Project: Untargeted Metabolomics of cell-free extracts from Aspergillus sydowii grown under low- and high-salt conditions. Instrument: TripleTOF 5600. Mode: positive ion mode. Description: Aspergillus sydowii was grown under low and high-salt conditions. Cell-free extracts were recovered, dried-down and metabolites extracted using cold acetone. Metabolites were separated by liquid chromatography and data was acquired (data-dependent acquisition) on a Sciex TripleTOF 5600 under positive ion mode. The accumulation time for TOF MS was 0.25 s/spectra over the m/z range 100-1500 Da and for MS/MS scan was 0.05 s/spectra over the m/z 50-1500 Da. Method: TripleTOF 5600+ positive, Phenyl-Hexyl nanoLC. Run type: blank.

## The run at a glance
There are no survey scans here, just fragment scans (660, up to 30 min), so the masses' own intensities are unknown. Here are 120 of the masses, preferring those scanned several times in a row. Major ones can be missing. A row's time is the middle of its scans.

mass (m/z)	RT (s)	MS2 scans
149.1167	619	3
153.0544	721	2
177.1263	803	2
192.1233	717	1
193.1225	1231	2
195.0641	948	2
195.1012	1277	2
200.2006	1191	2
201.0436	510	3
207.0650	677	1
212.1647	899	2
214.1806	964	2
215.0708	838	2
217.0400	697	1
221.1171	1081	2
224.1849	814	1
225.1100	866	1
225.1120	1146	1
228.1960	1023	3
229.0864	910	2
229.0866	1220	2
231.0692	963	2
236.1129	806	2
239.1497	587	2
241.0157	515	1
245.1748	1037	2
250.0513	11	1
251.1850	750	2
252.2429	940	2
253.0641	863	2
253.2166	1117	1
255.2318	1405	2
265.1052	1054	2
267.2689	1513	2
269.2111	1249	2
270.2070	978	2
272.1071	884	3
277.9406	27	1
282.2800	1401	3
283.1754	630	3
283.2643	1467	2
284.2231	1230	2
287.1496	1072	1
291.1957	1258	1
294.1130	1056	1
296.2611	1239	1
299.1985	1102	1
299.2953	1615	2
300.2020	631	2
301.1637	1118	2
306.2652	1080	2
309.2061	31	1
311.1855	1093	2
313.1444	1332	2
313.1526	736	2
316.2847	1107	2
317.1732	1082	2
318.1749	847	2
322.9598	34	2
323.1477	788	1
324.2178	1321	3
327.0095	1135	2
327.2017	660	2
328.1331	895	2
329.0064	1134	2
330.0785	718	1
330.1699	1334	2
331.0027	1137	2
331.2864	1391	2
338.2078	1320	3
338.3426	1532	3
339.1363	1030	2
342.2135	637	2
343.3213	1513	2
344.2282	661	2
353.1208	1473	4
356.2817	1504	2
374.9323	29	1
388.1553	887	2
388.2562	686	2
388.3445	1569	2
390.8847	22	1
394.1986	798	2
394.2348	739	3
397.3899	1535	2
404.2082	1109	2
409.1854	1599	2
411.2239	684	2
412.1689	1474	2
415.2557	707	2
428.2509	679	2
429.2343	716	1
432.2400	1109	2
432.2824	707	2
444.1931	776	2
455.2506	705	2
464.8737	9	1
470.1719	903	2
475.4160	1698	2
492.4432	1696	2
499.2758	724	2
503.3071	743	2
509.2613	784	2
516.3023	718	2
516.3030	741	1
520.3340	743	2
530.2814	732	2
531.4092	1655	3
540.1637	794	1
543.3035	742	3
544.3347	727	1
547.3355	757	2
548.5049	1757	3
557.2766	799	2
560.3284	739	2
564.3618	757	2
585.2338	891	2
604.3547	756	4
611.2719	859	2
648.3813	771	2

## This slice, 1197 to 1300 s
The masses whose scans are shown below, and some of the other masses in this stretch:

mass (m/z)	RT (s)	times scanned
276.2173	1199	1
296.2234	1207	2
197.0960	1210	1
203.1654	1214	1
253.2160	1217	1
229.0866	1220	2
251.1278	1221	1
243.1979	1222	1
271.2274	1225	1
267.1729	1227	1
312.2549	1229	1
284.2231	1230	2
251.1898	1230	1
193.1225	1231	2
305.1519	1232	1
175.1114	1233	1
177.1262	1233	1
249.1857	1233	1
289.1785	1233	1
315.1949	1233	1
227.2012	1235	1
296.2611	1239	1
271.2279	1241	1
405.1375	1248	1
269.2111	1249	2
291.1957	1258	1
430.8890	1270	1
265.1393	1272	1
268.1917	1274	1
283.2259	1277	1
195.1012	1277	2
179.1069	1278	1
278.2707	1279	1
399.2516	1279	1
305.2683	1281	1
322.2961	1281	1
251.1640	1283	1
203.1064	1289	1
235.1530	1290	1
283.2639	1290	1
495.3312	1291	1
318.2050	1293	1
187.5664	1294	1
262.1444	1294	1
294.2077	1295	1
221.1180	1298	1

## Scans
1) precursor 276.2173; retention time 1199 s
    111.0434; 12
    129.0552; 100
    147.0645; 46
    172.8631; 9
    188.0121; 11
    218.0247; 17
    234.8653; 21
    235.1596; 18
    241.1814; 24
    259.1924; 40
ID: Ion formula probably C14H30NO4+. (p = 0.83).
Peak assignments:
m/z 111.0434 C6H7O2+
m/z 129.0552 C6H9O3+
m/z 241.1814 C14H25O3+ (loss of H2O + NH3)
m/z 259.1924 C14H27O4+ (loss of NH3)
Candidates for C14H26O4 [M+NH4]+, with the chance of each:
Mono(2-ethylhexyl) adipate, CCCCC(CC)COC(=O)CCCCC(=O)O 0.20
6-octoxy-6-oxohexanoic acid, CCCCCCCCOC(=O)CCCCC(=O)O 0.03
something else 0.77

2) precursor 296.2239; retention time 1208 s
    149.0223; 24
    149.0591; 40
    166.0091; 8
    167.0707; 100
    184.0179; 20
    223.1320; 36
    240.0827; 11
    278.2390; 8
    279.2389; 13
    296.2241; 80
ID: Ion formula probably C17H30NO3+. (p = 0.78).
Peak assignments:
m/z 149.0591 C9H9O2+
m/z 167.0707 C9H11O3+
m/z 296.2241 C17H30NO3+ precursor

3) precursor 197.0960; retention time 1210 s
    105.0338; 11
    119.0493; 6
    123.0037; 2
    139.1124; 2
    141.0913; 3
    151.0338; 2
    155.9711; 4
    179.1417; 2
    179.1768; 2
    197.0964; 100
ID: Likely formula C14H12O ([M+H]+, ion C14H13O+).

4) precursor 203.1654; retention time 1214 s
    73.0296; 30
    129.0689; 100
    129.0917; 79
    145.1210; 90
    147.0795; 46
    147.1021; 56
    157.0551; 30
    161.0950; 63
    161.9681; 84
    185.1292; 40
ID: Neutral losses: C4H8 to 147.1021. Fragments with one fitting formula: 73.0296 C3H5O2+. No confident formula. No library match.

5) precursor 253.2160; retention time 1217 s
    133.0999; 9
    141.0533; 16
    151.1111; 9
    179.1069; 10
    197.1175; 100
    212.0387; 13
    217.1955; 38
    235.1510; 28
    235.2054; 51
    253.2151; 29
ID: Ion formula probably C16H29O2+.

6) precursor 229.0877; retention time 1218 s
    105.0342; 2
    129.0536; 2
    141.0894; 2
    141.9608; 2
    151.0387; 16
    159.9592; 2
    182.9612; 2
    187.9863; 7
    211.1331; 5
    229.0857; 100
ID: No confident formula. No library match.

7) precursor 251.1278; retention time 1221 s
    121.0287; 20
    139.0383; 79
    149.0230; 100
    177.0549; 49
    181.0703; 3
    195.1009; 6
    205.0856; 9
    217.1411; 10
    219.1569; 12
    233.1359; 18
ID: Ion formula probably C14H19O4+. The call may need more than this one scan. (p = 0.81).
Peak assignments:
m/z 121.0287 C7H5O2+
m/z 149.0230 C8H5O3+
m/z 177.0549 C10H9O3+ (loss of C4H10O)
m/z 195.1009 C11H15O3+ (loss of C3H4O)
m/z 205.0856 C12H13O3+ (loss of C2H6O)
Candidates for C14H18O4 [M+H]+, with the chance of each:
2-O-butyl 1-O-ethyl benzene-1,2-dicarboxylate, CCCCOC(=O)c1ccccc1C(=O)OCC 0.21
something else 0.79

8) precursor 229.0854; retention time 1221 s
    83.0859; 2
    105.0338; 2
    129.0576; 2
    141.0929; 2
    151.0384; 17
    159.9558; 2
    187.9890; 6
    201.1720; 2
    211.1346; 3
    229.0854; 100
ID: Likely formula C14H12O3 ([M+H]+, ion C14H13O3+). (p = 0.92). Class: Benzene and substituted derivatives.
Peak assignments:
m/z 105.0338 C7H5O+
m/z 151.0384 C8H7O3+ (loss of C6H6)
m/z 229.0854 C14H13O3+ precursor
Candidates for C14H12O3 [M+H]+, with the chance of each:
oxybenzone, COc1ccc(C(=O)c2ccccc2)c(O)c1 0.44
(2,4-dihydroxy-5-methylphenyl)-phenylmethanone, Cc1cc(C(=O)c2ccccc2)c(O)cc1O 0.04
(2,3-dihydroxy-4-methylphenyl)-phenylmethanone, Cc1ccc(C(=O)c2ccccc2)c(O)c1O 0.03
something else 0.49

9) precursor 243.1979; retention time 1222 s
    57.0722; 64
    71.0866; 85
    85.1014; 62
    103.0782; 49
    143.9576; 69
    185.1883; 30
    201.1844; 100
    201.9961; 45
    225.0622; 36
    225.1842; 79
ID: Formula candidates: C14H27O3+, score 0.55. The first would be C14H26O3 as [M+H]+. Under C14H27O3+: assigned product ions: 225.1842 C14H25O2+, 201.1844 C12H25O2+, 85.1014 C6H13+, 71.0866 C5H11+. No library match.

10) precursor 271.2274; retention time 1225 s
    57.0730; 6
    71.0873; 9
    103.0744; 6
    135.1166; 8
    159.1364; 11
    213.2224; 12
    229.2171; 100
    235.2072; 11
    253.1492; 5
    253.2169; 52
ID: Composition C16H31O3+; not identified further. (p = 0.99).
Peak assignments:
m/z 71.0873 C5H11+
m/z 135.1166 C10H15+
m/z 213.2224 C14H29O+ (loss of C2H2O2)
m/z 229.2171 C14H29O2+ (loss of C2H2O)
m/z 235.2072 C16H27O+ (loss of 2 H2O)
m/z 253.2169 C16H29O2+ (loss of H2O)

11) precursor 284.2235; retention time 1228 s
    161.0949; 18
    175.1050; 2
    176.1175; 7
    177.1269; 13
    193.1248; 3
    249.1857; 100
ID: Likely formula C16H26O3 ([M+NH4]+, ion C16H30NO3+). (p = 0.82).
Peak assignments:
m/z 249.1857 C16H25O2+ (loss of H2O + NH3)

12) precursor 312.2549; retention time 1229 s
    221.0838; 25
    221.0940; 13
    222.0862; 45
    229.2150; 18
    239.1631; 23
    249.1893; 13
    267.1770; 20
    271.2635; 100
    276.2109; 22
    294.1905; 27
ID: Ion formula probably C18H34NO3+. Another ion of the same compound would help confirm this. Much of the strong signal is not assigned to this ion.

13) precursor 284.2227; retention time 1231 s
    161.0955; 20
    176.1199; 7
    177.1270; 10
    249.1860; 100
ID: Likely formula C16H26O3 ([M+NH4]+, ion C16H30NO3+). (p = 0.82).
Peak assignments:
m/z 249.1860 C16H25O2+ (loss of H2O + NH3)

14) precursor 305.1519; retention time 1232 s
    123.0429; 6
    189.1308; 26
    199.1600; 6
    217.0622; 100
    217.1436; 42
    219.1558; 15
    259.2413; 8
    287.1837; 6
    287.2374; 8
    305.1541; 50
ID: Appears at about the same time as scan 11, and the two masses fit one molecule, C16H26O3, as [M+NH4]+ there and [M+K]+ here. That would make the ion C16H26KO3+.
Peak assignments:
m/z 217.0622 C11H14KO2+ (loss of C5H12O)
m/z 305.1541 C16H26KO3+ precursor

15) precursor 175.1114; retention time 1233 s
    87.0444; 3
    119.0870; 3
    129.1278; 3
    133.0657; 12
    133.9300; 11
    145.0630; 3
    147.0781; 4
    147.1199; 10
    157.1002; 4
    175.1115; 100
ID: Neutral losses: H2O to 157.1002, C3H6 to 133.0657. Fragments with one fitting formula: 119.0870 C9H11+. No confident formula. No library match.

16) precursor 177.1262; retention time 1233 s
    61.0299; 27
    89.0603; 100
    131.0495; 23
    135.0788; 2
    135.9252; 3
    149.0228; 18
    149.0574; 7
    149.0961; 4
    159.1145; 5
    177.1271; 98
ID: Ion formula probably C12H17O+. May be an in-source fragment. Much of the strong signal is not assigned to this ion.

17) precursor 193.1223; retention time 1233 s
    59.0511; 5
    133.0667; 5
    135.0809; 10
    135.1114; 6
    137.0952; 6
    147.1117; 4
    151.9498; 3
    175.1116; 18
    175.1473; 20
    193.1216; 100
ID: Composition C12H17O2+; not identified further. A better scan would help confirm this.

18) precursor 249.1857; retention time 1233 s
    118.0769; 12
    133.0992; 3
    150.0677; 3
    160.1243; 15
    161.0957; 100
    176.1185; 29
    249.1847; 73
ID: Appears at about the same time as scan 11, and together they fit one molecule, C16H26O3, as [M+NH4]+ there and [M+H-H2O]+ here. That would make the ion C16H25O2+.
Peak assignments:
m/z 161.0957 C11H13O+ (loss of C5H12O)
m/z 249.1847 C16H25O2+ precursor

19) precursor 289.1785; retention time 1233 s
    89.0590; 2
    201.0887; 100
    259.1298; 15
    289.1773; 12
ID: Elutes with scan 11, and the two masses fit one molecule, C16H26O3, as [M+NH4]+ there and [M+Na]+ here. That would make the ion C16H26NaO3+.
Peak assignments:
m/z 201.0887 C11H14NaO2+ (loss of C5H12O)
m/z 259.1298 C14H20NaO3+ (loss of C2H6)
m/z 289.1773 C16H26NaO3+ precursor

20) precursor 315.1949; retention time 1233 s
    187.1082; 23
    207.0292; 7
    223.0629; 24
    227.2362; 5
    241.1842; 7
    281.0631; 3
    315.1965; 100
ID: Composition C20H27O3+; not identified further. A better scan would help confirm this.

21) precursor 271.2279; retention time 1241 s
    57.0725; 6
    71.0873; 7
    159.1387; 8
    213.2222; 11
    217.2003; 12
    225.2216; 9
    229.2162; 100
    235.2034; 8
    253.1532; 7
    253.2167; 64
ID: Likely formula C16H30O3 ([M+H]+, ion C16H31O3+). (p = 0.83).
Peak assignments:
m/z 71.0873 C5H11+
m/z 159.1387 C9H19O2+
m/z 213.2222 C14H29O+ (loss of C2H2O2)
m/z 225.2216 C15H29O+ (loss of CH2O2)
m/z 229.2162 C14H29O2+ (loss of C2H2O)
m/z 253.2167 C16H29O2+ (loss of H2O)

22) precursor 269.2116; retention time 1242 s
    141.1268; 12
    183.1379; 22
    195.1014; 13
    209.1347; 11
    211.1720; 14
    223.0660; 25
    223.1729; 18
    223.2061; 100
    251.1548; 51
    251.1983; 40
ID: Likely formula C16H28O3 ([M+H]+, ion C16H29O3+).

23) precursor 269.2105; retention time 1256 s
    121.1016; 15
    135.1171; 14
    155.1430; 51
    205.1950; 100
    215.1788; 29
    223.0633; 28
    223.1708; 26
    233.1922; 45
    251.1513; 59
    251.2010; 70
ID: Neutral losses: H2O to 251.2010, C2H6O to 223.1708, 3 H2O to 215.1788, CH2O2 + H2O to 205.1950. Fragments with one fitting formula: 121.1016 C9H13+. No confident formula. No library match.

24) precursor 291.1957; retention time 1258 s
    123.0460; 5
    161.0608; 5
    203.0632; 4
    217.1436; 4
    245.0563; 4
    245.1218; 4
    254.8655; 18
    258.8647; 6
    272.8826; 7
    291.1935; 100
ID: No confident formula. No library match.

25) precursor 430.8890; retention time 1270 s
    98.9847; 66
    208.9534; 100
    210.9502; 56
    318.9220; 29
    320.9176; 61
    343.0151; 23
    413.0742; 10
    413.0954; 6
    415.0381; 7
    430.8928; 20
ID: Likely inorganic or metal-containing ion. (p = 0.80)

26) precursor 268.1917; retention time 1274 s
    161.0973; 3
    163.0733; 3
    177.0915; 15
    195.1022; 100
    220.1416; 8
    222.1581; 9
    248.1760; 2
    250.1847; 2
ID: Composition C15H26NO3+; not identified further. (p = 0.93).
Peak assignments:
m/z 195.1022 C11H15O3+ (loss of C4H11N)
Candidates for C15H22O3 [M+NH4]+, with the chance of each:
3,5-Di-Tert-Butyl-4-Hydroxybenzoic Acid, CC(C)(C)c1cc(C(=O)O)cc(C(C)(C)C)c1O 0.18
something else 0.82

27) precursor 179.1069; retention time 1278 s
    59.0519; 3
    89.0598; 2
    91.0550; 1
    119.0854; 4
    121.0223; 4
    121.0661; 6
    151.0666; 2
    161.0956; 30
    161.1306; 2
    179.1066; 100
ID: Likely formula C11H14O2 ([M+H]+, ion C11H15O2+). (p = 0.91). Class: Organooxygen compounds.
Peak assignments:
m/z 91.0550 C7H7+ (loss of C4H8O2)
m/z 119.0854 C9H11+ (loss of C2H4O2)
m/z 121.0661 C8H9O+ (loss of C3H6O)
m/z 161.0956 C11H13O+ (loss of H2O)
m/z 179.1066 C11H15O2+ precursor
Candidates for C11H14O2 [M+H]+, with the chance of each:
1-[4-(2-hydroxypropan-2-yl)phenyl]ethanone, CC(=O)c1ccc(C(C)(C)O)cc1 0.16
1-[3-(2-hydroxypropan-2-yl)phenyl]ethanone, CC(=O)c1cccc(C(C)(C)O)c1 0.08
something else 0.76

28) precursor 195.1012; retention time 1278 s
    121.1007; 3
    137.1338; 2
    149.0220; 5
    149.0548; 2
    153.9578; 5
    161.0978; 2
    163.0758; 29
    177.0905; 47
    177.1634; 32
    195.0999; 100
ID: Neutral losses: H2O to 177.0905, CH4O to 163.0758. No confident formula. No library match.

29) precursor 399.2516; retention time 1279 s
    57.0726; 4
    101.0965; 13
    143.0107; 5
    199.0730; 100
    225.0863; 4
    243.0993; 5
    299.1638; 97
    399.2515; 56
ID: C18H39O7P, seen as [M+H]+. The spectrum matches Tri(butoxyethyl)phosphate, CCCCOCCOP(=O)(OCCOCCCC)OCCOCCCC (MSI level 2). Ambiguous: CCCCOC(C)OP(=O)(OC(C)OCCCC)OC(C)OCCCC fits too. Class: Organic phosphoric acids and derivatives.
Peak assignments:
m/z 101.0965 C6H13O+
m/z 143.0107 C2H8O5P+
m/z 199.0730 C6H16O5P+
m/z 243.0993 C8H20O6P+
m/z 299.1638 C12H28O6P+
m/z 399.2515 C18H40O7P+ precursor

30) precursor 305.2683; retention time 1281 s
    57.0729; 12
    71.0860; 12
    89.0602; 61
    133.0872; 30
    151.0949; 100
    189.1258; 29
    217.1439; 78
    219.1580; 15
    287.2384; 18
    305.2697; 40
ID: Ion formula probably C17H37O4+.

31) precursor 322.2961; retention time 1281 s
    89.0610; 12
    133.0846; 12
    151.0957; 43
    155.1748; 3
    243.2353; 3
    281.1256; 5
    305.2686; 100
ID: Likely formula C17H36O4 ([M+NH4]+, ion C17H40NO4+). A better scan would help confirm this. (p = 0.91).
Peak assignments:
m/z 305.2686 C17H37O4+ (loss of NH3)
Candidates for C17H36O4 [M+NH4]+, with the chance of each:
2-[2-(2-undecoxyethoxy)ethoxy]ethanol, CCCCCCCCCCCOCCOCCOCCO 0.36
2-[2-[2-(9-methyldecoxy)ethoxy]ethoxy]ethanol, CC(C)CCCCCCCCOCCOCCOCCO 0.07
2-[2-[2-(8-methyldecoxy)ethoxy]ethoxy]ethanol, CCC(C)CCCCCCCOCCOCCOCCO 0.04
something else 0.53

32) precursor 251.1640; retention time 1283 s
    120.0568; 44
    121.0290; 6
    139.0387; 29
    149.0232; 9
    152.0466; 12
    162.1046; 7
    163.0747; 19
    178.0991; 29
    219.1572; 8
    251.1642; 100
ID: Likely formula C15H22O3 ([M+H]+, ion C15H23O3+). (p = 0.88). Class: Benzene and substituted derivatives. A better scan would help confirm this.
Peak assignments:
m/z 121.0290 C7H5O2+
m/z 139.0387 C7H7O3+
m/z 251.1642 C15H23O3+ precursor
Candidates for C15H22O3 [M+H]+, with the chance of each:
2-Ethylhexyl salicylate, CCCCC(CC)COC(=O)c1ccccc1O 0.31
Octylparaben, CCCCCCCCOC(=O)c1ccc(O)cc1 0.15
tert-butyl 4-tert-butylbenzenecarboperoxoate, CC(C)(C)OOC(=O)c1ccc(C(C)(C)C)cc1 0.07
3,5-Di-Tert-Butyl-4-Hydroxybenzoic Acid, CC(C)(C)c1cc(C(=O)O)cc(C(C)(C)C)c1O 0.05
butyl 4-tert-butylbenzenecarboperoxoate, CCCCOOC(=O)c1ccc(C(C)(C)C)cc1 0.04
something else 0.38

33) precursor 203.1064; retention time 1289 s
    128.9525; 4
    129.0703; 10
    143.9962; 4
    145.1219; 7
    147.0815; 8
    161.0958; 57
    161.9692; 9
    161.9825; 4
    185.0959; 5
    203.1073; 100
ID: Ion formula probably C13H15O2+. (p = 0.52).
Peak assignments:
m/z 129.0703 C10H9+ (loss of C3H6O2)
m/z 147.0815 C10H11O+ (loss of C3H4O)
m/z 161.0958 C11H13O+ (loss of C2H2O)
m/z 185.0959 C13H13O+ (loss of H2O)
m/z 203.1073 C13H15O2+ precursor
Candidates for C13H14O2 [M+H]+, with the chance of each:
CC(=O)c1ccc2c(c1)C=CC(C)(C)O2 0.08
octadecanoyl-[ACP], C=C(C)C1Cc2cc(C(C)=O)ccc2O1 0.08
something else 0.84

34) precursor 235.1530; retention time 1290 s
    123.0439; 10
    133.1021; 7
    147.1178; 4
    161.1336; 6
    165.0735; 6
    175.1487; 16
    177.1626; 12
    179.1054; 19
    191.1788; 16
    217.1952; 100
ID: Fragments with one fitting formula: 161.1336 C12H17+, 133.1021 C10H13+. No confident formula. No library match.

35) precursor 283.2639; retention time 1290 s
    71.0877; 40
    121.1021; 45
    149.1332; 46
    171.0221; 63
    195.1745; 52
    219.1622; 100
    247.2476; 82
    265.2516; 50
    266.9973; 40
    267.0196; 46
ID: Ion formula probably C18H35O2+.

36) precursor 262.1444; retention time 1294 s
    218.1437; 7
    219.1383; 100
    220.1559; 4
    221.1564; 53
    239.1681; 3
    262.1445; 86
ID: Ion formula probably C15H20NO3+. (p = 0.61).
Peak assignments:
m/z 219.1383 C14H19O2+ (loss of HNCO)
m/z 262.1445 C15H20NO3+ precursor

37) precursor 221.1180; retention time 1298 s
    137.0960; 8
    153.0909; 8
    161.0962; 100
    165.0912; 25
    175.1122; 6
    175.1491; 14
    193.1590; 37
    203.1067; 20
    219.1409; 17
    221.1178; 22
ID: Likely formula C13H16O3 ([M+H]+, ion C13H17O3+). (p = 0.76).
Peak assignments:
m/z 137.0960 C9H13O+ (loss of C4H4O2)
m/z 153.0909 C9H13O2+ (loss of C4H4O)
m/z 161.0962 C11H13O+ (loss of C2H4O2)
m/z 165.0912 C10H13O2+ (loss of C3H4O)
m/z 175.1122 C12H15O+ (loss of CH2O2)
m/z 203.1067 C13H15O2+ (loss of H2O)
m/z 221.1178 C13H17O3+ precursor

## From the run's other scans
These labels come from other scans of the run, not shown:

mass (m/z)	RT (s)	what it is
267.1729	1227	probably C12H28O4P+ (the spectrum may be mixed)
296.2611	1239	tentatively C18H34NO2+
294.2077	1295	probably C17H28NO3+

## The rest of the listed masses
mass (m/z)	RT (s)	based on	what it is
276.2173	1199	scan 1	tentatively C14H30NO4+
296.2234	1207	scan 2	tentatively C17H30NO3+
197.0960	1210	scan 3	probably C14H12O [M+H]+
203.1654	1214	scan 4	unlabelled
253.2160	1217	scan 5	tentatively C16H29O2+
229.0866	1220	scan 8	probably C14H12O3 [M+H]+
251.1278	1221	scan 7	tentatively C14H19O4+
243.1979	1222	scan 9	unlabelled
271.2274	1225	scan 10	C16H31O3+
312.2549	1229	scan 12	tentatively C18H34NO3+ (the spectrum may be mixed)
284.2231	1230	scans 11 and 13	probably C16H26O3 [M+NH4]+
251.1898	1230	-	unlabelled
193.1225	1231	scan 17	probably C12H17O2+
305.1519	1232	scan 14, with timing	probably [M+K]+ of the molecule that gives 284.2231 (C16H26O3)
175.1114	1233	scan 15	unlabelled
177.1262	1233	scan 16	tentatively C12H17O+ (the spectrum may be mixed)
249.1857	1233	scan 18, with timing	probably [M+H-H2O]+ of the molecule that gives 284.2231 (C16H26O3)
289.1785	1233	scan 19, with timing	probably [M+Na]+ of the molecule that gives 284.2231 (C16H26O3)
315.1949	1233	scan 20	probably C20H27O3+
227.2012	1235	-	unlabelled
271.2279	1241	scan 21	probably C16H30O3 [M+H]+
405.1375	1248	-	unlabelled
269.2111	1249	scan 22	probably C16H28O3 [M+H]+
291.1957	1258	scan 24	unlabelled
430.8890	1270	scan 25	probably an inorganic or metal-containing ion
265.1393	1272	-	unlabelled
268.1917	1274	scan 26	C15H26NO3+
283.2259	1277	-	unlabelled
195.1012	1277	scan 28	unlabelled
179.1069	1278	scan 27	probably C11H14O2 [M+H]+
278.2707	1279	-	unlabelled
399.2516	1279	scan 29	putatively Tri(butoxyethyl)phosphate or an isomer, C18H39O7P [M+H]+, usually a lab contaminant
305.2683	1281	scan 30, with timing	probably [M+H]+ of the molecule that gives 322.2961 (C17H36O4)
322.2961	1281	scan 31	probably C17H36O4 [M+NH4]+
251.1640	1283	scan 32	probably C15H22O3 [M+H]+
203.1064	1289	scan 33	tentatively C13H15O2+
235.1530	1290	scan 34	unlabelled
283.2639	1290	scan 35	tentatively C18H35O2+
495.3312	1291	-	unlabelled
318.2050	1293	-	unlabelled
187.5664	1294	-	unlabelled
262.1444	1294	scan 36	tentatively C15H20NO3+
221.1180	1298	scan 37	probably C13H16O3 [M+H]+

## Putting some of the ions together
- At 1230 s, 4 masses probably come from one molecule, C16H26O3: 284.2231 [M+NH4]+, 289.1785 [M+Na]+, 305.1519 [M+K]+ and 249.1857 [M+H-H2O]+.
- At 1281 s, 2 masses probably come from one molecule, C17H36O4: 322.2961 [M+NH4]+ and 305.2683 [M+H]+.